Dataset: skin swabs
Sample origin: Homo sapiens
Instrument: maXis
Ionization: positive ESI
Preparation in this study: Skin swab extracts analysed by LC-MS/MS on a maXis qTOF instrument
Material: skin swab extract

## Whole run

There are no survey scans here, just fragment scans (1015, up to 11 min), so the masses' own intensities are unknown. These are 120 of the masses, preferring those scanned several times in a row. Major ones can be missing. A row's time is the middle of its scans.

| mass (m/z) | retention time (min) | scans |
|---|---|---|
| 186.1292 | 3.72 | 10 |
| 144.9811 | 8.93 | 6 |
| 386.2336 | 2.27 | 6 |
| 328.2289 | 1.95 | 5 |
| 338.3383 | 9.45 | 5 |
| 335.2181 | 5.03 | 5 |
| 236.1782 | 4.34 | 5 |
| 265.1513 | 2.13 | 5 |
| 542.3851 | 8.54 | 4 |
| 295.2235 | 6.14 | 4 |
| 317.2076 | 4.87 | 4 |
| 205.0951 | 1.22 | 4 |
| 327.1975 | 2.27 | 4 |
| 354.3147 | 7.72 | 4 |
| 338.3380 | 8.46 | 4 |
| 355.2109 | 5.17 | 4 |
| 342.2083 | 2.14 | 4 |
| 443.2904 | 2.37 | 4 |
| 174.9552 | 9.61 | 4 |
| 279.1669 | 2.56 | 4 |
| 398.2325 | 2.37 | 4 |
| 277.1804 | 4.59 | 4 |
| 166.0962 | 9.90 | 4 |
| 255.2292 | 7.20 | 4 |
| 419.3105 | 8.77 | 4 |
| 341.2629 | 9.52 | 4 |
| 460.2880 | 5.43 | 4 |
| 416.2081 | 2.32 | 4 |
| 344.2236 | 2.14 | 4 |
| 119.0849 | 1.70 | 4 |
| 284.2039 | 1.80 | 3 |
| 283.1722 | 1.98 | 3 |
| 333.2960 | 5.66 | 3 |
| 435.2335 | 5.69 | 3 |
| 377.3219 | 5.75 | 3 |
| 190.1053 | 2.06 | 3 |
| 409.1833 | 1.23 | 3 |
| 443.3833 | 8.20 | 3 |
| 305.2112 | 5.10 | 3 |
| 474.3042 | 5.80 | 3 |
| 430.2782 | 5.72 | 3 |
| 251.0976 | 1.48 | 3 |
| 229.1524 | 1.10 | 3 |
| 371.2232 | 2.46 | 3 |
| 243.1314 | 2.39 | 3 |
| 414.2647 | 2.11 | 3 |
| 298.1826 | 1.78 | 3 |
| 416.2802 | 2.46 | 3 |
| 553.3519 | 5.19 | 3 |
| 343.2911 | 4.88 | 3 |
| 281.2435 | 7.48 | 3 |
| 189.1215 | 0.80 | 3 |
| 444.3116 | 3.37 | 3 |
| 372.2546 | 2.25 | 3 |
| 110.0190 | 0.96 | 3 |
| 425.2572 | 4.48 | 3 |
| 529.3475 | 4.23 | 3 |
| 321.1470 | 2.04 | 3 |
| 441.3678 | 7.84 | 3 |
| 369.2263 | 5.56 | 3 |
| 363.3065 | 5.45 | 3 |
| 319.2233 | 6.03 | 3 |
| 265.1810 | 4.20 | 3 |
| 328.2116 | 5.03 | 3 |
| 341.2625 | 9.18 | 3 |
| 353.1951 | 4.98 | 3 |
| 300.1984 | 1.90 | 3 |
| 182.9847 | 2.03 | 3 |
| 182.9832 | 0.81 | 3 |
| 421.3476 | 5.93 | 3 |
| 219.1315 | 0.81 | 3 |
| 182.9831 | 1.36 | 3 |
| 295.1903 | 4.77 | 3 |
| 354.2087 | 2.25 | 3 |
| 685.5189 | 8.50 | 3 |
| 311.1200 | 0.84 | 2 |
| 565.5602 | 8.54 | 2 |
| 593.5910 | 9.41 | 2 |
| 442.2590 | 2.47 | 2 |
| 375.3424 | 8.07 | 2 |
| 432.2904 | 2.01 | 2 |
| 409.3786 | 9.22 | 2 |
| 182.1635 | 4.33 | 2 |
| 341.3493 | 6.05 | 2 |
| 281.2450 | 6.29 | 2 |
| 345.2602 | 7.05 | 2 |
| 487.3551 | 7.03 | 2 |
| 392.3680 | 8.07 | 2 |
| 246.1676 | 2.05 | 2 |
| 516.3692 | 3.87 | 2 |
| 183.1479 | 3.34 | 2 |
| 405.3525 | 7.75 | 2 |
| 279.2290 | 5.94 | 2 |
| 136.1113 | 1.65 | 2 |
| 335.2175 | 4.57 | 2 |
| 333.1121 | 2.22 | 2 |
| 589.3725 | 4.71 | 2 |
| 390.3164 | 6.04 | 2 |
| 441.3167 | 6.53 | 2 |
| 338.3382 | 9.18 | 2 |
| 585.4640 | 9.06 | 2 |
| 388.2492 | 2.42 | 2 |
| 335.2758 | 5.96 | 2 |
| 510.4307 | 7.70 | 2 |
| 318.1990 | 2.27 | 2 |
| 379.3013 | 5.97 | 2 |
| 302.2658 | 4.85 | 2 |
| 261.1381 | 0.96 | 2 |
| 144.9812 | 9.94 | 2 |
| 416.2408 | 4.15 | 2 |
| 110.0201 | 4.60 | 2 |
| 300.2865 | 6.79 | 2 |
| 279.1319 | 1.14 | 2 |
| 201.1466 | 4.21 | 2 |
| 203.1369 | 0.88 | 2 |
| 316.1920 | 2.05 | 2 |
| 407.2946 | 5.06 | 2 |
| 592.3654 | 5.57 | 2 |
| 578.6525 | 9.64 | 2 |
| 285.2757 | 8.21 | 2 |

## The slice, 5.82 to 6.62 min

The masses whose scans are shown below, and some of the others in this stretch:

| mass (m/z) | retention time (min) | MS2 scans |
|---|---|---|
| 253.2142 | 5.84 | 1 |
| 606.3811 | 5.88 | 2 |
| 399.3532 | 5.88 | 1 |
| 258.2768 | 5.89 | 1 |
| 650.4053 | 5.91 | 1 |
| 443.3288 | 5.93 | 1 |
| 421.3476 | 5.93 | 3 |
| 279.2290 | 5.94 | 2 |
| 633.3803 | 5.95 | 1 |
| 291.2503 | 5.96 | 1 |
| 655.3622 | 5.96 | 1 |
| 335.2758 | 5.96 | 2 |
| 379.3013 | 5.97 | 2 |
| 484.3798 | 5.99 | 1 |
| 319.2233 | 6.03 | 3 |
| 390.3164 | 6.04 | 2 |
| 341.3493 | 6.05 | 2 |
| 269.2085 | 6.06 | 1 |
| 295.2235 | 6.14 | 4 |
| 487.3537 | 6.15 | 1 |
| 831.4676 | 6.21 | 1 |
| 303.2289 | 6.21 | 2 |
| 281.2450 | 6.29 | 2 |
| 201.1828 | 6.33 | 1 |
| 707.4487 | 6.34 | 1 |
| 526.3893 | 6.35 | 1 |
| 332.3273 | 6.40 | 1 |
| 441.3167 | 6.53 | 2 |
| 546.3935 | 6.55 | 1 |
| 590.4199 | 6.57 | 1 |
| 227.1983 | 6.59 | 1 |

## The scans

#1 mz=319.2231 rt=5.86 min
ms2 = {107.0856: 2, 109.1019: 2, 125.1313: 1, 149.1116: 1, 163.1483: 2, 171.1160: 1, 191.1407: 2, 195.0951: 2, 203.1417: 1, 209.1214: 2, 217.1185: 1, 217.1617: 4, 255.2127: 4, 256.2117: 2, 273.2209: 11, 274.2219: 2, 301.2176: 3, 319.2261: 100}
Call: The ion is C20H31O3+. This scan alone may not settle the call.
Assigned peaks:
- 107.0856 C8H11+
- 109.1019 C8H13+
- 125.1313 C9H17+
- 163.1483 C12H19+
- 171.1160 C13H15+
- 191.1407 C13H19O+
- 203.1417 C14H19O+
- 255.2127 C19H27+
- 273.2209 C19H29O+
- 301.2176 C20H29O2+
- 319.2261 C20H31O3+ (precursor)
Ranked candidates for C20H30O3 [M+H]+:
- Isosteviol, CC12CCC3C(CCC4C(C)(C(=O)O)CCCC34C)(CC1=O)C2, p=0.16
- other, p=0.84

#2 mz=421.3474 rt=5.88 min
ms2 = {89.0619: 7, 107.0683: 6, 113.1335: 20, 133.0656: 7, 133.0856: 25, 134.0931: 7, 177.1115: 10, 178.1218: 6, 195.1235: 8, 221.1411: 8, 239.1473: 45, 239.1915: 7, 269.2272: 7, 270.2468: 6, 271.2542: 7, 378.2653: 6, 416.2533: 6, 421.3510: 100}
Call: Fragments with one fitting formula: 113.1335 C8H17+, 107.0683 C4H11O3+.

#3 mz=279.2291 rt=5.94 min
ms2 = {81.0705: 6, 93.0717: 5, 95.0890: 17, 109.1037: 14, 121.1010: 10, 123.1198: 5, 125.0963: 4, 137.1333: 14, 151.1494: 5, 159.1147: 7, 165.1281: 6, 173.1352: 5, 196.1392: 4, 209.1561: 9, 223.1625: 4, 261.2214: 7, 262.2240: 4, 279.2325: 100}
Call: Ion formula probably C18H31O2+.

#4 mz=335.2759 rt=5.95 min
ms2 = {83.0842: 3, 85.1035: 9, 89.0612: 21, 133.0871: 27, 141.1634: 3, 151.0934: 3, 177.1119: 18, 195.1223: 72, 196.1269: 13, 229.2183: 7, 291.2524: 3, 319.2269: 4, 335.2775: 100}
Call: Tentatively 2-[2-[2-(2-decoxyethoxy)ethoxy]ethoxy]ethanol, CCCCCCCCCCOCCOCCOCCOCCO or a related isomer (C18H38O5, [M+H]+). Likely class: Organooxygen compounds.
Assigned peaks:
- 83.0842 C6H11+
- 141.1634 C10H21+
- 195.1223 C8H19O5+
- 229.2183 C14H29O2+
- 291.2524 C16H35O4+
- 335.2775 C18H39O5+ (precursor)

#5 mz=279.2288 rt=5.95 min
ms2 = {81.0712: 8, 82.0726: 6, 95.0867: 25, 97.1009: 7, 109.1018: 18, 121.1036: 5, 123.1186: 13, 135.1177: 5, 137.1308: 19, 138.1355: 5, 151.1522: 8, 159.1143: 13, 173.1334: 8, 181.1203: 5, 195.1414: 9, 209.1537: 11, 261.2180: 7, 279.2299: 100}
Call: Ion formula probably C18H31O2+.
Assigned peaks:
- 81.0712 C6H9+
- 95.0867 C7H11+
- 97.1009 C7H13+
- 109.1018 C8H13+
- 135.1177 C10H15+
- 137.1308 C10H17+
- 181.1203 C11H17O2+
- 209.1537 C13H21O2+
- 261.2180 C18H29O+
- 279.2299 C18H31O2+ (precursor)

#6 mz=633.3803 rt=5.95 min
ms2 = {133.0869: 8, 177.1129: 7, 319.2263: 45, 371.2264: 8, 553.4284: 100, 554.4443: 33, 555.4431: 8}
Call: C29H61O12S+; most likely C29H60O12S as [M+H]+. No structure assigned. This ion alone may not settle the call.
Assigned peaks:
- 133.0869 C6H13O3+
- 177.1129 C8H17O4+
- 371.2264 C16H35O9+
- 553.4284 C29H61O9+

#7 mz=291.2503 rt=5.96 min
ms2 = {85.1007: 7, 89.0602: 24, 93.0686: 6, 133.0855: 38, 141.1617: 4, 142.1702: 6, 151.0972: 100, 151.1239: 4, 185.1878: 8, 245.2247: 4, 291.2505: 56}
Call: Formula candidates: C16H35O4+, score 0.26. Fragments with one fitting formula: 89.0602 C4H9O2+, 85.1007 C6H13+. Often a marker: 89.0602 (polyethylene glycol unit); isomers are possible.

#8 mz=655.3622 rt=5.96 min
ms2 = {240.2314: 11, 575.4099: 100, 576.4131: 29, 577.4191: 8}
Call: Elutes with scan 6, and the two masses fit one molecule, C29H60O12S, as [M+H]+ there and [M+Na]+ here. Tentatively CCCCCCCCCCCCCOCCOCCOCCOCCOCCOCCOCCOCCOS(=O)(=O)O or a related isomer (C29H60O12S, [M+Na]+). Likely class: Organic sulfuric acids and derivatives.
Assigned peaks:
- 575.4099 C29H60NaO9+

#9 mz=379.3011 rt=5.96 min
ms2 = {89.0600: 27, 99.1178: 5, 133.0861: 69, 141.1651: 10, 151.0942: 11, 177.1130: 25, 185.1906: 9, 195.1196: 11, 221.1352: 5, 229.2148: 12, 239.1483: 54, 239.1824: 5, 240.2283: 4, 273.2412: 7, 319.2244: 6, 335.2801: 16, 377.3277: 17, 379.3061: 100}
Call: C20H43O6+; most likely C20H42O6 as [M+H]+. No structure assigned. Likely class: Organooxygen compounds.
Assigned peaks:
- 89.0600 C4H9O2+
- 99.1178 C7H15+
- 133.0861 C6H13O3+
- 141.1651 C10H21+
- 177.1130 C8H17O4+
- 185.1906 C12H25O+
- 229.2148 C14H29O2+
- 239.1483 C10H23O6+
- 273.2412 C16H33O3+
- 335.2801 C18H39O5+
- 379.3061 C20H43O6+ (precursor)

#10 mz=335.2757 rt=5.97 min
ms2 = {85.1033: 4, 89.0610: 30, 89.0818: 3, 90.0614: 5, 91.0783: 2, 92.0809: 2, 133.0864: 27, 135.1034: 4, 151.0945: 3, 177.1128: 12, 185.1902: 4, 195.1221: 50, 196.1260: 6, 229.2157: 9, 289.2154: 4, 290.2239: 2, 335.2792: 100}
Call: Tentatively 2-[2-[2-(2-decoxyethoxy)ethoxy]ethoxy]ethanol, CCCCCCCCCCOCCOCCOCCOCCO or a related isomer (C18H38O5, [M+H]+). Likely class: Organooxygen compounds.
Assigned peaks:
- 151.0945 C6H15O4+
- 185.1902 C12H25O+
- 195.1221 C8H19O5+
- 229.2157 C14H29O2+
- 335.2792 C18H39O5+ (precursor)

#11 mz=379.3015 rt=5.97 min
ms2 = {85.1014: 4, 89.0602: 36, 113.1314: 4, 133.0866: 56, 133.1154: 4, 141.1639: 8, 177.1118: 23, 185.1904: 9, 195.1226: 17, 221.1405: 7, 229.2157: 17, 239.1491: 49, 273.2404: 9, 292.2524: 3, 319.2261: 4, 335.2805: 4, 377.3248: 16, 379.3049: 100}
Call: C20H43O6+; most likely C20H42O6 as [M+H]+. No structure assigned. Likely class: Organooxygen compounds.
Assigned peaks:
- 85.1014 C6H13+
- 89.0602 C4H9O2+
- 113.1314 C8H17+
- 133.0866 C6H13O3+
- 141.1639 C10H21+
- 177.1118 C8H17O4+
- 185.1904 C12H25O+
- 195.1226 C8H19O5+
- 221.1405 C10H21O5+
- 229.2157 C14H29O2+
- 239.1491 C10H23O6+
- 273.2404 C16H33O3+
- 335.2805 C18H39O5+
- 379.3049 C20H43O6+ (precursor)

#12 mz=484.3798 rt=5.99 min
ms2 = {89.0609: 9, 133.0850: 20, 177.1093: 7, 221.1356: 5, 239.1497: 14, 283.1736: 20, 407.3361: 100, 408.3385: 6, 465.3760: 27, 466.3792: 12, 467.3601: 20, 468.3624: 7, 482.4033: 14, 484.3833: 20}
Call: C24H54NO8+; most likely C24H50O8 as [M+NH4]+. No structure assigned. This scan alone may not settle the call.
Assigned peaks:
- 89.0609 C4H9O2+
- 133.0850 C6H13O3+
- 221.1356 C10H21O5+
- 239.1497 C10H23O6+
- 283.1736 C12H27O7+
- 407.3361 C22H47O6+
- 467.3601 C24H51O8+
- 484.3833 C24H54NO8+ (precursor)
Ranked candidates for C24H50O8 [M+NH4]+:
- CCCCCCCCCCOCCOCCOCCOCCOCCOCCOCCO, p=0.41
- CC(C)CCCCCCCOCCOCCOCCOCCOCCOCCOCCO, p=0.05
- other, p=0.54

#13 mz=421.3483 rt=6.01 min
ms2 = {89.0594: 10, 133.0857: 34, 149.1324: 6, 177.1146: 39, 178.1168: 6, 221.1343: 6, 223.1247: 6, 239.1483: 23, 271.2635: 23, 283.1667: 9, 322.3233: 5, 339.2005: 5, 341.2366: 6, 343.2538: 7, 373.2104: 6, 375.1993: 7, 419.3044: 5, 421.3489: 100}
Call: Ion formula probably C23H49O6+. The call may need more than this one scan.

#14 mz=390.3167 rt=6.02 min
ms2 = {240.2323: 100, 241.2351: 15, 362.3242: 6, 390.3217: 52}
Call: C21H44NO5+; most likely C21H43NO5 as [M+H]+. No structure assigned.
Assigned peaks:
- 240.2323 C15H30NO+
- 362.3242 C20H44NO4+
- 390.3217 C21H44NO5+ (precursor)
Ranked candidates for C21H43NO5 [M+H]+:
- CCCCCCCCCCCCN(C=O)CCOCCOCCOCCO (in silico), p=0.23
- other, p=0.77

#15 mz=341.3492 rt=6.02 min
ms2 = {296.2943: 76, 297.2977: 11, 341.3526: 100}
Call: Likely N-[3-(dimethylamino)propyl]hexadecanamide, CCCCCCCCCCCCCCCC(=O)NCCCN(C)C or a close isomer (C21H44N2O, [M+H]+). Likely class: Fatty Acyls.
Assigned peaks:
- 296.2943 C19H38NO+
- 341.3526 C21H45N2O+ (precursor)

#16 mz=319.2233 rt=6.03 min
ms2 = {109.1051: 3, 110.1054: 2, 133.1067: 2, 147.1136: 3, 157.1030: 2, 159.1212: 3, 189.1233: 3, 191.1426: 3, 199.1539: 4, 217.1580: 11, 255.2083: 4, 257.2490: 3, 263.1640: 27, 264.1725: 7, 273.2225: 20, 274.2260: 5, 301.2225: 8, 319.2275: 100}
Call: Ion formula probably C20H31O3+.
Assigned peaks:
- 191.1426 C13H19O+
- 217.1580 C15H21O+
- 255.2083 C19H27+
- 263.1640 C16H23O3+
- 273.2225 C19H29O+

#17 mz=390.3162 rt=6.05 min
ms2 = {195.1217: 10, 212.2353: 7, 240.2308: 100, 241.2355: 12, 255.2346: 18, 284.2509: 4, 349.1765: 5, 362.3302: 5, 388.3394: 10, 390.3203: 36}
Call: C21H44NO5+; most likely C21H43NO5 as [M+H]+. No structure assigned. This scan alone may not settle the call.
Assigned peaks:
- 195.1217 C8H19O5+
- 212.2353 C14H30N+
- 240.2308 C15H30NO+
- 362.3302 C20H44NO4+
- 390.3203 C21H44NO5+ (precursor)
Ranked candidates for C21H43NO5 [M+H]+:
- CCCCCCCCCCCCN(C=O)CCOCCOCCOCCO (in silico), p=0.16
- other, p=0.84

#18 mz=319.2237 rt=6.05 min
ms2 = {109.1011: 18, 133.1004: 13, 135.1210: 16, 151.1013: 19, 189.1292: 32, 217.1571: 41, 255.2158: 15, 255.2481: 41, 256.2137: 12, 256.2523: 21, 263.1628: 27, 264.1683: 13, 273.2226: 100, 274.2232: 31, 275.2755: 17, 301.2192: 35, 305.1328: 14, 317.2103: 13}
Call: Ion formula probably C20H31O3+.
Assigned peaks:
- 109.1011 C8H13+
- 133.1004 C10H13+
- 189.1292 C13H17O+
- 217.1571 C15H21O+
- 263.1628 C16H23O3+
- 273.2226 C19H29O+
- 301.2192 C20H29O2+
Ranked candidates for C20H30O3 [M+H]+:
- Isosteviol, CC12CCC3C(CCC4C(C)(C(=O)O)CCCC34C)(CC1=O)C2, p=0.10
- other, p=0.90

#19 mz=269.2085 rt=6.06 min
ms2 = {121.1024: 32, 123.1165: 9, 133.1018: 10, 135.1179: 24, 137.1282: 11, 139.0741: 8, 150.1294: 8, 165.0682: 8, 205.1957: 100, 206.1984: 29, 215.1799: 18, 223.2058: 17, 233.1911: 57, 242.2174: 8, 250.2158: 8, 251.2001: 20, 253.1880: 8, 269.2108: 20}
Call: Ion formula probably C16H29O3+.
Assigned peaks:
- 121.1024 C9H13+
- 123.1165 C9H15+
- 133.1018 C10H13+
- 135.1179 C10H15+
- 139.0741 C8H11O2+
- 205.1957 C15H25+
- 215.1799 C16H23+
- 223.2058 C15H27O+
- 233.1911 C16H25O+
- 251.2001 C16H27O2+
- 269.2108 C16H29O3+ (precursor)

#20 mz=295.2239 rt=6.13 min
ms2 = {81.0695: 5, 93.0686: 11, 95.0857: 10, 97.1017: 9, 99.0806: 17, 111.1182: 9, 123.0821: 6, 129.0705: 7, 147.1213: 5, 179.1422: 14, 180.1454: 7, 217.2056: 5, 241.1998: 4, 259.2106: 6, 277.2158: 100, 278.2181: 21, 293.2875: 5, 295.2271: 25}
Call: Ion formula probably C18H31O3+. Likely class: Fatty Acyls.
Assigned peaks:
- 81.0695 C6H9+
- 93.0686 C7H9+
- 95.0857 C7H11+
- 97.1017 C7H13+
- 99.0806 C6H11O+
- 111.1182 C8H15+
- 123.0821 C8H11O+
- 129.0705 C10H9+
- 179.1422 C12H19O+
- 277.2158 C18H29O2+
- 295.2271 C18H31O3+ (precursor)

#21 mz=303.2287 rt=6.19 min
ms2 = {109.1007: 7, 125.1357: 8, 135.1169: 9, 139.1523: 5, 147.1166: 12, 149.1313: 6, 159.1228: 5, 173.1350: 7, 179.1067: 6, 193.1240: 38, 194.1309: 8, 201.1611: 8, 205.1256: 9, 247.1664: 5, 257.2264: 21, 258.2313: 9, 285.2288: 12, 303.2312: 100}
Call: The ion is C18H32NaO2+. This ion alone may not settle the call.

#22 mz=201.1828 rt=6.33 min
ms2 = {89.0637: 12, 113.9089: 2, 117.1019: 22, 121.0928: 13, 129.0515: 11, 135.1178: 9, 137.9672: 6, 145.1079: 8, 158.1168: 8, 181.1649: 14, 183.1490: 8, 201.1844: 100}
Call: The ion is C12H25O2+. This scan alone may not settle the call.

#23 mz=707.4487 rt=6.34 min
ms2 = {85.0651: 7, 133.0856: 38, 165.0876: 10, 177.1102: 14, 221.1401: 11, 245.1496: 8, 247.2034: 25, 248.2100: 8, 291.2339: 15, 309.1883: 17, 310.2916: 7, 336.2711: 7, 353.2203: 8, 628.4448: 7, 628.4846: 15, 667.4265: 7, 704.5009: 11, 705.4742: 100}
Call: Ion formula probably C34H68NaO13+. This ion alone may not settle the call.

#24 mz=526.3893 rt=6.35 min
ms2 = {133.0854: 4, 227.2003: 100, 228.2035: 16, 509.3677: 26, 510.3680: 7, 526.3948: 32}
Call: Likely CCCCCCCCCCCC(=O)OCCOCCOCCOCCOCCOCCOCCO or a close isomer (C26H52O9, [M+NH4]+). Likely class: Fatty Acyls.
Assigned peaks:
- 133.0854 C6H13O3+
- 227.2003 C14H27O2+
- 509.3677 C26H53O9+
- 526.3948 C26H56NO9+ (precursor)

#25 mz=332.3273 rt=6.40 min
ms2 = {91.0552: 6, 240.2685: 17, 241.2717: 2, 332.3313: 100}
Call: Likely Benzyl-dimethyl-tetradecylammonium, CCCCCCCCCCCCCC[N+](C)(C)Cc1ccccc1 or a close isomer (C23H42N, [M]+). Likely class: Benzene and substituted derivatives. This scan alone may not settle the call.
Assigned peaks:
- 91.0552 C7H7+
- 240.2685 C16H34N+
- 332.3313 C23H42N+ (precursor)

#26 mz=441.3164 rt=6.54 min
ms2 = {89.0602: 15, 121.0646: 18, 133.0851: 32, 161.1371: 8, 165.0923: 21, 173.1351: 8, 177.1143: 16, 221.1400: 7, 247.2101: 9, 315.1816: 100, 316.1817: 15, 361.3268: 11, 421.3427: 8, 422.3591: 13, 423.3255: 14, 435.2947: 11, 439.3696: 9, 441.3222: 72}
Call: C25H45O6+; most likely C25H44O6 as [M+H]+. No structure assigned. Likely class: Benzene and substituted derivatives. This scan alone may not settle the call.
Assigned peaks:
- 121.0646 C8H9O+
- 165.0923 C10H13O2+
- 315.1816 C16H27O6+
- 441.3222 C25H45O6+ (precursor)
Ranked candidates for C25H44O6 [M+H]+:
- CCCCCCC(C)(C)c1ccc(OCCOCCOCCOCCOCCO)cc1, p=0.28
- CCCCCCCCCc1ccc(OCCOCCOCCOCCOCCO)cc1, p=0.15
- other, p=0.57

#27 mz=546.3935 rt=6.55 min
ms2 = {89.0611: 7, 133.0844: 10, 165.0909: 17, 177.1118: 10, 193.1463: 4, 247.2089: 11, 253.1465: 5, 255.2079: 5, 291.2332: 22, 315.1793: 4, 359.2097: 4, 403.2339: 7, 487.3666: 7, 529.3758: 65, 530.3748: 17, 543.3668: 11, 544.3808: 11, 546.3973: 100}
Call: C29H56NO8+; most likely C29H52O8 as [M+NH4]+. No structure assigned. Likely class: Benzene and substituted derivatives. This scan alone may not settle the call.
Assigned peaks:
- 165.0909 C10H13O2+
- 255.2079 C19H27+
- 291.2332 C19H31O2+
- 315.1793 C16H27O6+
- 359.2097 C18H31O7+
- 403.2339 C20H35O8+
- 487.3666 C27H51O7+
- 529.3758 C29H53O8+
- 546.3973 C29H56NO8+ (precursor)
Ranked candidates for C29H52O8 [M+NH4]+:
- CCCCCCC(C)(C)c1ccc(OCCOCCOCCOCCOCCOCCOCCO)cc1, p=0.37
- CCCCCCCCCc1ccc(OCCOCCOCCOCCOCCOCCOCCO)cc1, p=0.08
- CCCCCC(C)(CC)c1ccc(OCCOCCOCCOCCOCCOCCOCCO)cc1, p=0.03
- other, p=0.52

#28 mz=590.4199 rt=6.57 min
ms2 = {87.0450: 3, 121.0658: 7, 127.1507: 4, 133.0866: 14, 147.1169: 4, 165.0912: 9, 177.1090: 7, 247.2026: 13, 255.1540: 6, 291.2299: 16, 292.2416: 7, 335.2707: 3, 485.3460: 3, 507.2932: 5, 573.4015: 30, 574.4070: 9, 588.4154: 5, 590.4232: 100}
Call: Ion formula probably C31H60NO9+. This scan alone may not settle the call.
Assigned peaks:
- 87.0450 C4H7O2+
- 121.0658 C8H9O+
- 147.1169 C11H15+
- 165.0912 C10H13O2+
- 247.2026 C17H27O+
- 291.2299 C19H31O2+
- 485.3460 C27H49O7+
- 573.4015 C31H57O9+
- 590.4232 C31H60NO9+ (precursor)
Ranked candidates for C31H56O9 [M+NH4]+:
- CCCCCCC(C)(C)c1ccc(OCCOCCOCCOCCOCCOCCOCCOCCO)cc1, p=0.12
- CCCCCCCCCc1ccc(OCCOCCOCCOCCOCCOCCOCCOCCO)cc1, p=0.11
- other, p=0.77

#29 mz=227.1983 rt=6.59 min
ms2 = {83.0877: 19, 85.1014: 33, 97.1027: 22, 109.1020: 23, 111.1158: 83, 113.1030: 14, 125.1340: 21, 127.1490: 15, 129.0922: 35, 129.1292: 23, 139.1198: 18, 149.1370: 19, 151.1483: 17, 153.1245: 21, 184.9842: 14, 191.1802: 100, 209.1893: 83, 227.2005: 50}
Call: Tentatively delta-Tetradecalactone, CCCCCCCCCC1CCCC(=O)O1 or a related isomer (C14H26O2, [M+H]+).
Assigned peaks:
- 85.1014 C6H13+
- 97.1027 C7H13+
- 109.1020 C8H13+
- 111.1158 C8H15+
- 125.1340 C9H17+
- 127.1490 C9H19+
- 129.0922 C7H13O2+
- 151.1483 C11H19+
- 191.1802 C14H23+
- 209.1893 C14H25O+
- 227.2005 C14H27O2+ (precursor)
Ranked candidates for C14H26O2 [M+H]+:
- delta-Tetradecalactone, CCCCCCCCCC1CCCC(=O)O1, p=0.36
- gamma-Tetradecalactone, CCCCCCCCCCC1CCC(=O)O1, p=0.07
- 8-heptyloxocan-2-one, CCCCCCCC1CCCCCC(=O)O1, p=0.04
- other, p=0.53

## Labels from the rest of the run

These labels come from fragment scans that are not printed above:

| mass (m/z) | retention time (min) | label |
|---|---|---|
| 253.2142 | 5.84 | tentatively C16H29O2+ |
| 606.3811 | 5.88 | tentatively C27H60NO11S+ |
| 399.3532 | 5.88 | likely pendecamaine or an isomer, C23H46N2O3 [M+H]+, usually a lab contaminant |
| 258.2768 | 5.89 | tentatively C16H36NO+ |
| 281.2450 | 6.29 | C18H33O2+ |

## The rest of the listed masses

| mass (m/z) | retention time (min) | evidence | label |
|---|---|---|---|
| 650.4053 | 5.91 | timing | probably [M+NH4]+ of the molecule that gives 655.3622 (C29H60O12S), usually a lab contaminant |
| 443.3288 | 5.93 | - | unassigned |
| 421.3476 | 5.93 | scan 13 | tentatively C23H49O6+ |
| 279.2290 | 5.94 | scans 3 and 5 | tentatively C18H31O2+ |
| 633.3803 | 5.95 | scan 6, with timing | probably [M+H]+ of the molecule that gives 655.3622 (C29H60O12S), usually a lab contaminant |
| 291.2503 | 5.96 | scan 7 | unassigned |
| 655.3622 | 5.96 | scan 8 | tentatively CCCCCCCCCCCCCOCCOCCOCCOCCOCCOCCOCCOCCOS(=O)(=O)O or an isomer, C29H60O12S [M+Na]+, usually a lab contaminant |
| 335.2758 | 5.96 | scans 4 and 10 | tentatively 2-[2-[2-(2-decoxyethoxy)ethoxy]ethoxy]ethanol or an isomer, C18H38O5 [M+H]+, usually a lab contaminant |
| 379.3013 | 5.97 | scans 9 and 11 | probably C20H42O6 [M+H]+ |
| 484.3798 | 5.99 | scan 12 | probably C24H50O8 [M+NH4]+ |
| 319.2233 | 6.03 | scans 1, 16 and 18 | probably C20H31O3+ |
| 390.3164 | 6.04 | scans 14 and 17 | probably C21H43NO5 [M+H]+ |
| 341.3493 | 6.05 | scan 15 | likely N-[3-(dimethylamino)propyl]hexadecanamide or an isomer, C21H44N2O [M+H]+, usually a lab contaminant |
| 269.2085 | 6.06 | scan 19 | tentatively C16H29O3+ |
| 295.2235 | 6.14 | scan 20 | tentatively C18H31O3+ |
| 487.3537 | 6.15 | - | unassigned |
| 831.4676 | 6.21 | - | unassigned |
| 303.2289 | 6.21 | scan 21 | probably C18H32NaO2+ |
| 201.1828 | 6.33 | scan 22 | probably C12H25O2+ |
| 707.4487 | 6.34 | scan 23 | tentatively C34H68NaO13+ |
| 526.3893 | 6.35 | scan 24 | likely CCCCCCCCCCCC(=O)OCCOCCOCCOCCOCCOCCOCCO or an isomer, C26H52O9 [M+NH4]+, usually a lab contaminant |
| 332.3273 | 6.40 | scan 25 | likely Benzyl-dimethyl-tetradecylammonium or an isomer, C23H42N [M]+, usually a lab contaminant |
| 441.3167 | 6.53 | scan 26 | probably C25H44O6 [M+H]+ |
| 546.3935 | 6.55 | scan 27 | probably C29H52O8 [M+NH4]+ |
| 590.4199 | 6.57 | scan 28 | tentatively C31H60NO9+ |
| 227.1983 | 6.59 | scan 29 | tentatively delta-Tetradecalactone or an isomer, C14H26O2 [M+H]+ |

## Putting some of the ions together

- At 5.96 min, 3 masses probably come from one molecule, tentatively CCCCCCCCCCCCCOCCOCCOCCOCCOCCOCCOCCOCCOS(=O)(=O)O or an isomer (C29H60O12S), usually a lab contaminant: 655.3622 [M+Na]+, 633.3803 [M+H]+ and 650.4053 [M+NH4]+.